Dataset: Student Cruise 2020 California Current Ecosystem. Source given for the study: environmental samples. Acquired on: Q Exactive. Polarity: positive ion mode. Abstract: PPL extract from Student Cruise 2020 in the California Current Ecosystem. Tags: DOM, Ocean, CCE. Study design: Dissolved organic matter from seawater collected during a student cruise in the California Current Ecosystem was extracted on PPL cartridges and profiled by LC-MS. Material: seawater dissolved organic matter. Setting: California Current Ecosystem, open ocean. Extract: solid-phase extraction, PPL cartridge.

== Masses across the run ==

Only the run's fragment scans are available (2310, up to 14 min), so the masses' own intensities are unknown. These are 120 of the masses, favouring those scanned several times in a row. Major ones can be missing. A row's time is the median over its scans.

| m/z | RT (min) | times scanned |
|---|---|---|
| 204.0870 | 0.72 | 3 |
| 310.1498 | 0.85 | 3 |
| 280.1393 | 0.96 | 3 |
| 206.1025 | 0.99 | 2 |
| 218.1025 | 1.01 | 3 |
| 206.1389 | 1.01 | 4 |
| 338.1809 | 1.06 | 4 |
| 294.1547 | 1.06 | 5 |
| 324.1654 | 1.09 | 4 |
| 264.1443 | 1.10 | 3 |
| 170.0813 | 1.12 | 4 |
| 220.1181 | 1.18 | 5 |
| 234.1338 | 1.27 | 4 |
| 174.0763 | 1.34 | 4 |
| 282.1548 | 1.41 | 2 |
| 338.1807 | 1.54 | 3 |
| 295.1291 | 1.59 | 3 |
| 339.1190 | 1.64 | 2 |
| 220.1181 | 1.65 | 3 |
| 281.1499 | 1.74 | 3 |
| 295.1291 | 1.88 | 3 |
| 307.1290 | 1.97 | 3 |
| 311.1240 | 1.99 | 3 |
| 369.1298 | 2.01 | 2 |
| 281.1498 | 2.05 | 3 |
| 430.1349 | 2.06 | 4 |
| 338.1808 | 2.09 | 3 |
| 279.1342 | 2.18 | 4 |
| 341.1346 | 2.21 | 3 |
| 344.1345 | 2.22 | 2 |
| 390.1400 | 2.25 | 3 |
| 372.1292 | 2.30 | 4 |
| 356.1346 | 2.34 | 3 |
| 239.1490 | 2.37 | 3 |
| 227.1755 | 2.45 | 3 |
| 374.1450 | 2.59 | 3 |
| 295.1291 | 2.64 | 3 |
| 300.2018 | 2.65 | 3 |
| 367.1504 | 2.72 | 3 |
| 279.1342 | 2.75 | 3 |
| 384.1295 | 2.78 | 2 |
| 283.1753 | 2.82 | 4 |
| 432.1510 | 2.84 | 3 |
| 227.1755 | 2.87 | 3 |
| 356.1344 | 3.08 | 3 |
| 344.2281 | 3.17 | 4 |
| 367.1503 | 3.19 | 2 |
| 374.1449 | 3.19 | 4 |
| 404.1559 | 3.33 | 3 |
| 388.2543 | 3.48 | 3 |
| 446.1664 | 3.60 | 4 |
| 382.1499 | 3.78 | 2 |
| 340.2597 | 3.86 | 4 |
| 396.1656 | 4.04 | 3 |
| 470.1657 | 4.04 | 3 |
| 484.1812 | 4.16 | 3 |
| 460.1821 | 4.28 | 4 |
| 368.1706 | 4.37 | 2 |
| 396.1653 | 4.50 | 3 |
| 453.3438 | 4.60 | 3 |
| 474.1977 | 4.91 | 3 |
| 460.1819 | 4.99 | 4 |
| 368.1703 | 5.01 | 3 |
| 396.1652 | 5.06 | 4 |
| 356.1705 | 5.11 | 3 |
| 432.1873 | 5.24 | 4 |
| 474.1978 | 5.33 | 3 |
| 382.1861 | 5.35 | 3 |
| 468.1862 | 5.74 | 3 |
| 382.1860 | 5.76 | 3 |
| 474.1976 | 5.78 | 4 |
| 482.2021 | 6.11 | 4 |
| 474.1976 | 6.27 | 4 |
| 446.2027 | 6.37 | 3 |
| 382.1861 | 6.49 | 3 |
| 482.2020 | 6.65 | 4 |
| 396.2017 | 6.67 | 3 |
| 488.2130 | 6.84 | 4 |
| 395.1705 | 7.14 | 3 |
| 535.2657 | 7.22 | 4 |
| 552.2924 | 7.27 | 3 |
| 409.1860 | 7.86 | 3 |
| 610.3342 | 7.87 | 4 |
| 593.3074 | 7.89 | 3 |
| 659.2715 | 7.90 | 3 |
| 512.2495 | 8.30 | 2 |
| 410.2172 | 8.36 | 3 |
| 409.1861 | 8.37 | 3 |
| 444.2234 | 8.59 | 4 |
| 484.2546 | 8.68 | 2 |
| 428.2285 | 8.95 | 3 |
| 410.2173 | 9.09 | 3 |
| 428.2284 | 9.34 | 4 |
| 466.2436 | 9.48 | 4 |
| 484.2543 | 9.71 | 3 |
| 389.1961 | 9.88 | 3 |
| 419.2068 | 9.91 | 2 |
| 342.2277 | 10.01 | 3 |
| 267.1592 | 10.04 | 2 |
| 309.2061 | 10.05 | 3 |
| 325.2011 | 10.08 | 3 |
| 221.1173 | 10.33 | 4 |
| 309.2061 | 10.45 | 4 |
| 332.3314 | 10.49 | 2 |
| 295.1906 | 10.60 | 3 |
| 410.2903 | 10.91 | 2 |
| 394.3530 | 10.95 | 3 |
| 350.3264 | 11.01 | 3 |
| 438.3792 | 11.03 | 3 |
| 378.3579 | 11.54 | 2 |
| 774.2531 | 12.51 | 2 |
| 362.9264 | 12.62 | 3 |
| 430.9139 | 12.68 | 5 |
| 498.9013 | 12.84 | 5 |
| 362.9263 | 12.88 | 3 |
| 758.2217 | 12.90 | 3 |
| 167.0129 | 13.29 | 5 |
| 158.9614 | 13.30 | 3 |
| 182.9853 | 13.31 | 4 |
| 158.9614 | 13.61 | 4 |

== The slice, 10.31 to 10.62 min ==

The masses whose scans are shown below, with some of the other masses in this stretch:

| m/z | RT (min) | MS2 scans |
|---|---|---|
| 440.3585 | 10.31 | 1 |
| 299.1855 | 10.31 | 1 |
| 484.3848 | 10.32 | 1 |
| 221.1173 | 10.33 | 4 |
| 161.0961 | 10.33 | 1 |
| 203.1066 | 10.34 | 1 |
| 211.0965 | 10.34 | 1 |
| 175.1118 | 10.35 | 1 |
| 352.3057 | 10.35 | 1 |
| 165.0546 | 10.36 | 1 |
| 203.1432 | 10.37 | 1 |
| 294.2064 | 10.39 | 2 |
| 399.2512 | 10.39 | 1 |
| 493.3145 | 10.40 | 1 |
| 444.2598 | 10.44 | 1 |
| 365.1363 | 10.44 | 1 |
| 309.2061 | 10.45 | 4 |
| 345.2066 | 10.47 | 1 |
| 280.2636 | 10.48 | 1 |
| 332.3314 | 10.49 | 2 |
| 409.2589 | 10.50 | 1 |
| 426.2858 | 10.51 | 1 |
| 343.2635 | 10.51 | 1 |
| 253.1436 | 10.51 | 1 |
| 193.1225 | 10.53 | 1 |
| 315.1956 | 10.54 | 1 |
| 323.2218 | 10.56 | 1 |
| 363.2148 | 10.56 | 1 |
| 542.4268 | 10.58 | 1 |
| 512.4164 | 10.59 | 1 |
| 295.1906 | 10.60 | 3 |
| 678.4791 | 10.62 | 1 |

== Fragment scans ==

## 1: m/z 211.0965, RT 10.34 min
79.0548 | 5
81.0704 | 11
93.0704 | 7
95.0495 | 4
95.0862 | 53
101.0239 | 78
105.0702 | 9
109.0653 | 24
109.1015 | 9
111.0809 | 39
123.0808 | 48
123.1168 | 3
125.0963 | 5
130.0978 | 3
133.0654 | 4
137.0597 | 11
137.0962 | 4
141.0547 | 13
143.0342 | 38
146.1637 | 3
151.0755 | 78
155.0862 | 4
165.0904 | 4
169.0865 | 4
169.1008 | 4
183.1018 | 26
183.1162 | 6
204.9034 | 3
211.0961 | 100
The ion is C11H15O4+. (p = 1.00).
Peaks: m/z 79.0548 C6H7+; m/z 81.0704 C6H9+; m/z 93.0704 C7H9+; m/z 95.0495 C6H7O+; m/z 95.0862 C7H11+; m/z 101.0239 C4H5O3+; m/z 105.0702 C8H9+; m/z 109.0653 C7H9O+; m/z 109.1015 C8H13+; m/z 111.0809 C7H11O+; m/z 123.0808 C8H11O+; m/z 125.0963 C8H13O+; m/z 133.0654 C9H9O+; m/z 137.0597 C8H9O2+; m/z 137.0962 C9H13O+; m/z 141.0547 C7H9O3+; m/z 143.0342 C6H7O4+; m/z 151.0755 C9H11O2+; m/z 169.0865 C9H13O3+; m/z 183.1018 C10H15O3+; m/z 211.0961 precursor

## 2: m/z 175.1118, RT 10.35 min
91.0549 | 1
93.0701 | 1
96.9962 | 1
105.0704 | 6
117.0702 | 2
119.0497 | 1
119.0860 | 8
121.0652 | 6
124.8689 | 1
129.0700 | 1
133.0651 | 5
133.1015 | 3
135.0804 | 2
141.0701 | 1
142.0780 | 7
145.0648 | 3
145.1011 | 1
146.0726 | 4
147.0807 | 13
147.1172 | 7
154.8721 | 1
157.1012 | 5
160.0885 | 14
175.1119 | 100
The ion is C12H15O+. (p = 1.00).
Peaks: m/z 91.0549 C7H7+; m/z 93.0701 C7H9+; m/z 105.0704 C8H9+; m/z 117.0702 C9H9+; m/z 119.0497 C8H7O+; m/z 119.0860 C9H11+; m/z 121.0652 C8H9O+; m/z 129.0700 C10H9+; m/z 133.0651 C9H9O+; m/z 133.1015 C10H13+; m/z 135.0804 C9H11O+; m/z 141.0701 C11H9+; m/z 142.0780 C11H10+•; m/z 145.0648 C10H9O+; m/z 145.1011 C11H13+; m/z 146.0726 C10H10O+•; m/z 147.0807 C10H11O+; m/z 147.1172 C11H15+; m/z 157.1012 C12H13+; m/z 160.0885 C11H12O+•; m/z 175.1119 precursor

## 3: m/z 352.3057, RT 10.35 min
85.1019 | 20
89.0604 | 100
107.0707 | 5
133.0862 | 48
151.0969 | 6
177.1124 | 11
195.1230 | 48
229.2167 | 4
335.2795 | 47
Likely formula C18H38O5 ([M+NH4]+, ion C18H42NO5+). (p = 0.98). Likely class: Organooxygen compounds.
Peaks: m/z 85.1019 C6H13+; m/z 107.0707 C4H11O3+; m/z 151.0969 C6H15O4+; m/z 195.1230 C8H19O5+; m/z 335.2795 C18H39O5+
Ranked candidates for C18H38O5 [M+NH4]+: 2-[2-[2-(2-decoxyethoxy)ethoxy]ethoxy]ethanol, CCCCCCCCCCOCCOCCOCCOCCO: 0.37; 2-[2-[2-[2-(8-methylnonoxy)ethoxy]ethoxy]ethoxy]ethanol, CC(C)CCCCCCCOCCOCCOCCOCCO: 0.05; none of these: 0.58

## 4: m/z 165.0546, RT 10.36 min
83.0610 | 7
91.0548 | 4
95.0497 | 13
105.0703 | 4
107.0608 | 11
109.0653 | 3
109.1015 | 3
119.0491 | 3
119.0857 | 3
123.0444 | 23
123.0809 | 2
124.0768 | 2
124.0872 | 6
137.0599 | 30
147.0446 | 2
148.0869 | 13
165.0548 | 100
The ion is C9H9O3+. (p = 1.00).
Peaks: m/z 91.0548 C7H7+; m/z 95.0497 C6H7O+; m/z 119.0491 C8H7O+; m/z 123.0444 C7H7O2+; m/z 137.0599 C8H9O2+; m/z 147.0446 C9H7O2+; m/z 165.0548 precursor

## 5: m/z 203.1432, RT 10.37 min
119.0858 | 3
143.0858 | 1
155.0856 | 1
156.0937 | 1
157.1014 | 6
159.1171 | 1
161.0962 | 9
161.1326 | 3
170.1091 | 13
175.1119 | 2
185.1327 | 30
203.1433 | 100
The ion is C14H19O+. (p = 1.00).
Peaks: m/z 119.0858 C9H11+; m/z 143.0858 C11H11+; m/z 157.1014 C12H13+; m/z 161.0962 C11H13O+; m/z 161.1326 C12H17+; m/z 170.1091 C13H14+•; m/z 175.1119 C12H15O+; m/z 185.1327 C14H17+; m/z 203.1433 precursor

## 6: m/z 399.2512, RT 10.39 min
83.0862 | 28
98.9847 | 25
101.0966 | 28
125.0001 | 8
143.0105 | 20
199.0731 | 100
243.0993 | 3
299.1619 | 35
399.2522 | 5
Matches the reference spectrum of Tri(butoxyethyl)phosphate. Formula C18H39O7P, ion [M+H]+, structure CCCCOCCOP(=O)(OCCOCCCC)OCCOCCCC. Stereochemistry is not determined.
Peaks: m/z 83.0862 C6H11+; m/z 98.9847 H4O4P+; m/z 101.0966 C6H13O+ (*CCOCCCC); m/z 125.0001 C2H6O4P+; m/z 143.0105 C2H8O5P+; m/z 199.0731 C6H16O5P+; m/z 243.0993 C8H20O6P+; m/z 299.1619 C12H28O6P+ (*OP(=O)(OCCOCCCC)OCCOCCCC); m/z 399.2522 precursor

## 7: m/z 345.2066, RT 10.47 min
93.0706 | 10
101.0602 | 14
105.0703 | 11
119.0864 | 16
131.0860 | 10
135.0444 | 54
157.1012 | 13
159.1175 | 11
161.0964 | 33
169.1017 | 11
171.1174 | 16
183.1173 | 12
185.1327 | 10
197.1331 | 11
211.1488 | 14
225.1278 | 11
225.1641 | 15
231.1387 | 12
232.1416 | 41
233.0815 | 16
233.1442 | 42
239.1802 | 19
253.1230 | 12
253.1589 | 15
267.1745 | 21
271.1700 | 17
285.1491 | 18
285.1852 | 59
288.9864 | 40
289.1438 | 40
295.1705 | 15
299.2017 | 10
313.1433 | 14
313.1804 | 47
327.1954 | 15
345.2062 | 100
The ion is C21H29O4+. (p = 1.00).
Peaks: m/z 93.0706 C7H9+; m/z 101.0602 C5H9O2+; m/z 105.0703 C8H9+; m/z 119.0864 C9H11+; m/z 131.0860 C10H11+; m/z 135.0444 C8H7O2+; m/z 157.1012 C12H13+; m/z 159.1175 C12H15+; m/z 161.0964 C11H13O+; m/z 169.1017 C13H13+; m/z 171.1174 C13H15+; m/z 183.1173 C14H15+; m/z 185.1327 C14H17+; m/z 197.1331 C15H17+; m/z 211.1488 C16H19+; m/z 225.1278 C16H17O+; m/z 225.1641 C17H21+; m/z 231.1387 C15H19O2+; m/z 233.0815 C13H13O4+; m/z 239.1802 C18H23+; m/z 253.1589 C18H21O+; m/z 267.1745 C19H23O+; m/z 271.1700 C18H23O2+; m/z 285.1491 C18H21O3+; m/z 285.1852 C19H25O2+; m/z 289.1438 C17H21O4+; m/z 295.1705 C20H23O2+; m/z 299.2017 C20H27O2+; m/z 313.1804 C20H25O3+; m/z 327.1954 C21H27O3+; m/z 345.2062 precursor

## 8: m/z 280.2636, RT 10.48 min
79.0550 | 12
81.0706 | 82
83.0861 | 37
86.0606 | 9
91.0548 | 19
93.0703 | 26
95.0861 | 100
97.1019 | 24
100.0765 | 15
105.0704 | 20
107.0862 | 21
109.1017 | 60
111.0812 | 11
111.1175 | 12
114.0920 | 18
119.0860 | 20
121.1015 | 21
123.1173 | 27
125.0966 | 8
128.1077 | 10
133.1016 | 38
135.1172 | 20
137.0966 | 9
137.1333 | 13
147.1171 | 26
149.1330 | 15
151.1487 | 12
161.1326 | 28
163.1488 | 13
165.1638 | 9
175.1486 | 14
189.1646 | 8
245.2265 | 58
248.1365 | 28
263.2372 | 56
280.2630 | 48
The ion is C18H34NO+. (p = 0.99).
Peaks: m/z 79.0550 C6H7+; m/z 81.0706 C6H9+; m/z 83.0861 C6H11+; m/z 86.0606 C4H8NO+; m/z 91.0548 C7H7+; m/z 93.0703 C7H9+; m/z 95.0861 C7H11+; m/z 97.1019 C7H13+; m/z 100.0765 C5H10NO+; m/z 105.0704 C8H9+; m/z 107.0862 C8H11+; m/z 109.1017 C8H13+; m/z 111.0812 C7H11O+; m/z 111.1175 C8H15+; m/z 114.0920 C6H12NO+; m/z 119.0860 C9H11+; m/z 121.1015 C9H13+; m/z 123.1173 C9H15+; m/z 125.0966 C8H13O+; m/z 128.1077 C7H14NO+; m/z 133.1016 C10H13+; m/z 135.1172 C10H15+; m/z 137.0966 C9H13O+; m/z 137.1333 C10H17+; m/z 147.1171 C11H15+; m/z 149.1330 C11H17+; m/z 151.1487 C11H19+; m/z 163.1488 C12H19+; m/z 165.1638 C12H21+; m/z 245.2265 C18H29+; m/z 263.2372 C18H31O+; m/z 280.2630 precursor

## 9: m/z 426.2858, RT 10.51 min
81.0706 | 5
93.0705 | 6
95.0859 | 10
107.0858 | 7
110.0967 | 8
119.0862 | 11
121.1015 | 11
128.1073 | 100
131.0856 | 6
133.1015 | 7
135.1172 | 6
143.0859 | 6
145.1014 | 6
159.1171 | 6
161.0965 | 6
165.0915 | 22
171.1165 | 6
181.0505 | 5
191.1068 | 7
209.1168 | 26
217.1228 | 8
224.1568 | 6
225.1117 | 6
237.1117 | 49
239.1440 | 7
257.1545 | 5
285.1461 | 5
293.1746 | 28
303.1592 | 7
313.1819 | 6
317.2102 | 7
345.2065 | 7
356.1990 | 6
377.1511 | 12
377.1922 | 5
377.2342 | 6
Ion formula probably C23H40NO6+. (p = 0.56).
Peaks: m/z 81.0706 C6H9+; m/z 93.0705 C7H9+; m/z 95.0859 C7H11+; m/z 107.0858 C8H11+; m/z 119.0862 C9H11+; m/z 121.1015 C9H13+; m/z 131.0856 C10H11+; m/z 133.1015 C10H13+; m/z 135.1172 C10H15+; m/z 143.0859 C11H11+; m/z 145.1014 C11H13+; m/z 159.1171 C12H15+; m/z 161.0965 C11H13O+; m/z 165.0915 C10H13O2+; m/z 171.1165 C13H15+; m/z 181.0505 C9H9O4+; m/z 191.1068 C12H15O2+; m/z 217.1228 C14H17O2+; m/z 293.1746 C17H25O4+; m/z 313.1819 C20H25O3+; m/z 345.2065 C21H29O4+; m/z 377.2342 C22H33O5+

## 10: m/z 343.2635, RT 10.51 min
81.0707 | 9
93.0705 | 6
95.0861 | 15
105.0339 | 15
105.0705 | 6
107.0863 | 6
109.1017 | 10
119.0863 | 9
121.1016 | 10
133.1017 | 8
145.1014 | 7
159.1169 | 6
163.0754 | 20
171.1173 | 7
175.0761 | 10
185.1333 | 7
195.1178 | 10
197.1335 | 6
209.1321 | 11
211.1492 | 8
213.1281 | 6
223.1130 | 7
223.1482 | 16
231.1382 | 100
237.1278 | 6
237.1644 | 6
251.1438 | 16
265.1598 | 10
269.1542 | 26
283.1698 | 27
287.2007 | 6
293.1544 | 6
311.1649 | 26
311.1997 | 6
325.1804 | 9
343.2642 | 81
The ion is C23H35O2+. (p = 0.98).
Peaks: m/z 81.0707 C6H9+; m/z 93.0705 C7H9+; m/z 95.0861 C7H11+; m/z 105.0339 C7H5O+; m/z 105.0705 C8H9+; m/z 107.0863 C8H11+; m/z 109.1017 C8H13+; m/z 119.0863 C9H11+; m/z 121.1016 C9H13+; m/z 133.1017 C10H13+; m/z 145.1014 C11H13+; m/z 159.1169 C12H15+; m/z 163.0754 C10H11O2+; m/z 171.1173 C13H15+; m/z 175.0761 C11H11O2+; m/z 185.1333 C14H17+; m/z 197.1335 C15H17+; m/z 211.1492 C16H19+; m/z 213.1281 C15H17O+; m/z 231.1382 C15H19O2+; m/z 287.2007 C19H27O2+; m/z 343.2642 precursor

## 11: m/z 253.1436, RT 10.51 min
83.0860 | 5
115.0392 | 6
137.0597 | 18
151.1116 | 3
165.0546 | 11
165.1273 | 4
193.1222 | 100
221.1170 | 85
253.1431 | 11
Likely formula C14H20O4 ([M+H]+, ion C14H21O4+). (p = 0.98).
Peaks: m/z 83.0860 C6H11+; m/z 115.0392 C5H7O3+; m/z 137.0597 C8H9O2+; m/z 165.0546 C9H9O3+; m/z 193.1222 C12H17O2+; m/z 221.1170 C13H17O3+; m/z 253.1431 precursor
Ranked candidates for C14H20O4 [M+H]+: COC(=O)CCC(=O)C1=C(C)C(=O)CCC1(C)C (in silico): 0.09; COC(=O)C1(C)CC2C(=O)CC1(C)C(=O)C2(C)C: 0.07; none of these: 0.84

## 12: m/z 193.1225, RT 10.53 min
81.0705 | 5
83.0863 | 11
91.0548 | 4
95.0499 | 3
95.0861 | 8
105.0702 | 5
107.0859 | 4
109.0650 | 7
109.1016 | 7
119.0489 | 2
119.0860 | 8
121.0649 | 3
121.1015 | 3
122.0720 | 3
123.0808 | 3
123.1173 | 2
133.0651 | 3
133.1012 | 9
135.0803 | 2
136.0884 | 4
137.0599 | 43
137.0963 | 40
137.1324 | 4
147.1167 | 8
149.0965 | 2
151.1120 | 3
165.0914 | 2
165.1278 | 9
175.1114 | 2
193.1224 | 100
The ion is C12H17O2+. (p = 1.00).
Peaks: m/z 81.0705 C6H9+; m/z 83.0863 C6H11+; m/z 91.0548 C7H7+; m/z 95.0499 C6H7O+; m/z 95.0861 C7H11+; m/z 105.0702 C8H9+; m/z 107.0859 C8H11+; m/z 109.0650 C7H9O+; m/z 109.1016 C8H13+; m/z 119.0489 C8H7O+; m/z 119.0860 C9H11+; m/z 121.0649 C8H9O+; m/z 121.1015 C9H13+; m/z 123.0808 C8H11O+; m/z 123.1173 C9H15+; m/z 133.0651 C9H9O+; m/z 133.1012 C10H13+; m/z 135.0803 C9H11O+; m/z 137.0599 C8H9O2+; m/z 137.0963 C9H13O+; m/z 137.1324 C10H17+; m/z 147.1167 C11H15+; m/z 151.1120 C10H15O+; m/z 165.1278 C11H17O+; m/z 193.1224 precursor

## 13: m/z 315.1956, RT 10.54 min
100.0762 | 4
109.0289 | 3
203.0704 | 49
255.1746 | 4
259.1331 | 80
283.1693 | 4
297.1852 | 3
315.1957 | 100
The ion is C20H27O3+. (p = 1.00).
Peaks: m/z 203.0704 C12H11O3+; m/z 255.1746 C18H23O+; m/z 259.1331 C16H19O3+; m/z 283.1693 C19H23O2+; m/z 315.1957 precursor

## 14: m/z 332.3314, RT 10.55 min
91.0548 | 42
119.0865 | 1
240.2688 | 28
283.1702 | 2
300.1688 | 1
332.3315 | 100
[M]+ of C23H42N: Benzyl-dimethyl-tetradecylammonium, CCCCCCCCCCCCCC[N+](C)(C)Cc1ccccc1, or an isomer much like it. (p = 0.96).
Peaks: m/z 91.0548 C7H7+; m/z 240.2688 C16H34N+; m/z 332.3315 precursor

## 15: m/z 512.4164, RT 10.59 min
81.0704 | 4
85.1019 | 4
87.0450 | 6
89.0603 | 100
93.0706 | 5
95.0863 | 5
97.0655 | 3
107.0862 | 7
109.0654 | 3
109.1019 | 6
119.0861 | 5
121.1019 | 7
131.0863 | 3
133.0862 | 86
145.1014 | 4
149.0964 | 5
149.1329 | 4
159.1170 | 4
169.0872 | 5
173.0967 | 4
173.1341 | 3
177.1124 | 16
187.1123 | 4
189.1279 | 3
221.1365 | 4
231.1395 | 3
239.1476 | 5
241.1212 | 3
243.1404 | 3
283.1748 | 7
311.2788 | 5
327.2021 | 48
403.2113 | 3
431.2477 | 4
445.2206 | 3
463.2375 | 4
Likely formula C26H54O8 ([M+NH4]+, ion C26H58NO8+). (p = 0.91).
Peaks: m/z 85.1019 C6H13+; m/z 87.0450 C4H7O2+; m/z 89.0603 C4H9O2+; m/z 93.0706 C7H9+; m/z 95.0863 C7H11+; m/z 107.0862 C8H11+; m/z 109.1019 C8H13+; m/z 119.0861 C9H11+; m/z 121.1019 C9H13+; m/z 133.0862 C6H13O3+; m/z 149.0964 C10H13O+; m/z 149.1329 C11H17+; m/z 159.1170 C12H15+; m/z 169.0872 C9H13O3+; m/z 173.0967 C12H13O+; m/z 177.1124 C8H17O4+; m/z 187.1123 C13H15O+; m/z 327.2021 C14H31O8+

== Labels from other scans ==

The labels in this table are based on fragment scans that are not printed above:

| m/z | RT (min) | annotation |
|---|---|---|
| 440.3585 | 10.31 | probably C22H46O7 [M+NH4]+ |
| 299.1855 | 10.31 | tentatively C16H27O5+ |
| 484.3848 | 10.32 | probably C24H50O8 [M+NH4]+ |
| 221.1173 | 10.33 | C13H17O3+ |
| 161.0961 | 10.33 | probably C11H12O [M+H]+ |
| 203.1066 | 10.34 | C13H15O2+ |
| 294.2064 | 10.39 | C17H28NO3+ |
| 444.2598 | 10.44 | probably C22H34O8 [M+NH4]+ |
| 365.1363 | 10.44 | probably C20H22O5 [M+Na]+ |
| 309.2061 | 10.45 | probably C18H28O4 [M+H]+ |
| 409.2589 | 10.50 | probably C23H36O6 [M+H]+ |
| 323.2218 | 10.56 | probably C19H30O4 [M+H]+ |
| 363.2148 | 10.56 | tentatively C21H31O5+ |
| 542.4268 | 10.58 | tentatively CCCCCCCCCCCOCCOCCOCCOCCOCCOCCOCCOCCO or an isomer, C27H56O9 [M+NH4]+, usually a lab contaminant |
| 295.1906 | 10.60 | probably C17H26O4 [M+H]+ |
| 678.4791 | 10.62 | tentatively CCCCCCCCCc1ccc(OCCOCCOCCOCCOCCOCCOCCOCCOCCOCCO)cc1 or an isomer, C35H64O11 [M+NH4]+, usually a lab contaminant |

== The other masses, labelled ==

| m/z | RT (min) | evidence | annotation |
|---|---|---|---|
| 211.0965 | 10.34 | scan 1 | C11H15O4+ |
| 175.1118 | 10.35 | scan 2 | C12H15O+ |
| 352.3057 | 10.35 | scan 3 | probably C18H38O5 [M+NH4]+ |
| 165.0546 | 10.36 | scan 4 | C9H9O3+ |
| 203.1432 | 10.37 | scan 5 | C14H19O+ |
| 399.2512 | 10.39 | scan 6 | putatively Tri(butoxyethyl)phosphate, C18H39O7P [M+H]+, usually a lab contaminant |
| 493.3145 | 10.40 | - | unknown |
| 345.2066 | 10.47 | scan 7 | C21H29O4+ |
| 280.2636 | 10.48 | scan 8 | C18H34NO+ |
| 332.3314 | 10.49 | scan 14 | Benzyl-dimethyl-tetradecylammonium or an isomer, C23H42N [M]+, usually a lab contaminant |
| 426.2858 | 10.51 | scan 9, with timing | probably [M+NH4]+ of the molecule that gives 409.2589 (C23H36O6) |
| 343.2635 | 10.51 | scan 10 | C23H35O2+ |
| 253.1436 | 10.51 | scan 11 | probably C14H20O4 [M+H]+ |
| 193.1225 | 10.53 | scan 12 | C12H17O2+ |
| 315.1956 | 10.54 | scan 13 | C20H27O3+ |
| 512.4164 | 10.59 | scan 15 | probably C26H54O8 [M+NH4]+, in a PEG-type series, so probably a contaminant |

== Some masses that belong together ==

- At 10.50 min, 2 masses probably come from one molecule, C23H36O6: 409.2589 [M+H]+ and 426.2858 [M+NH4]+.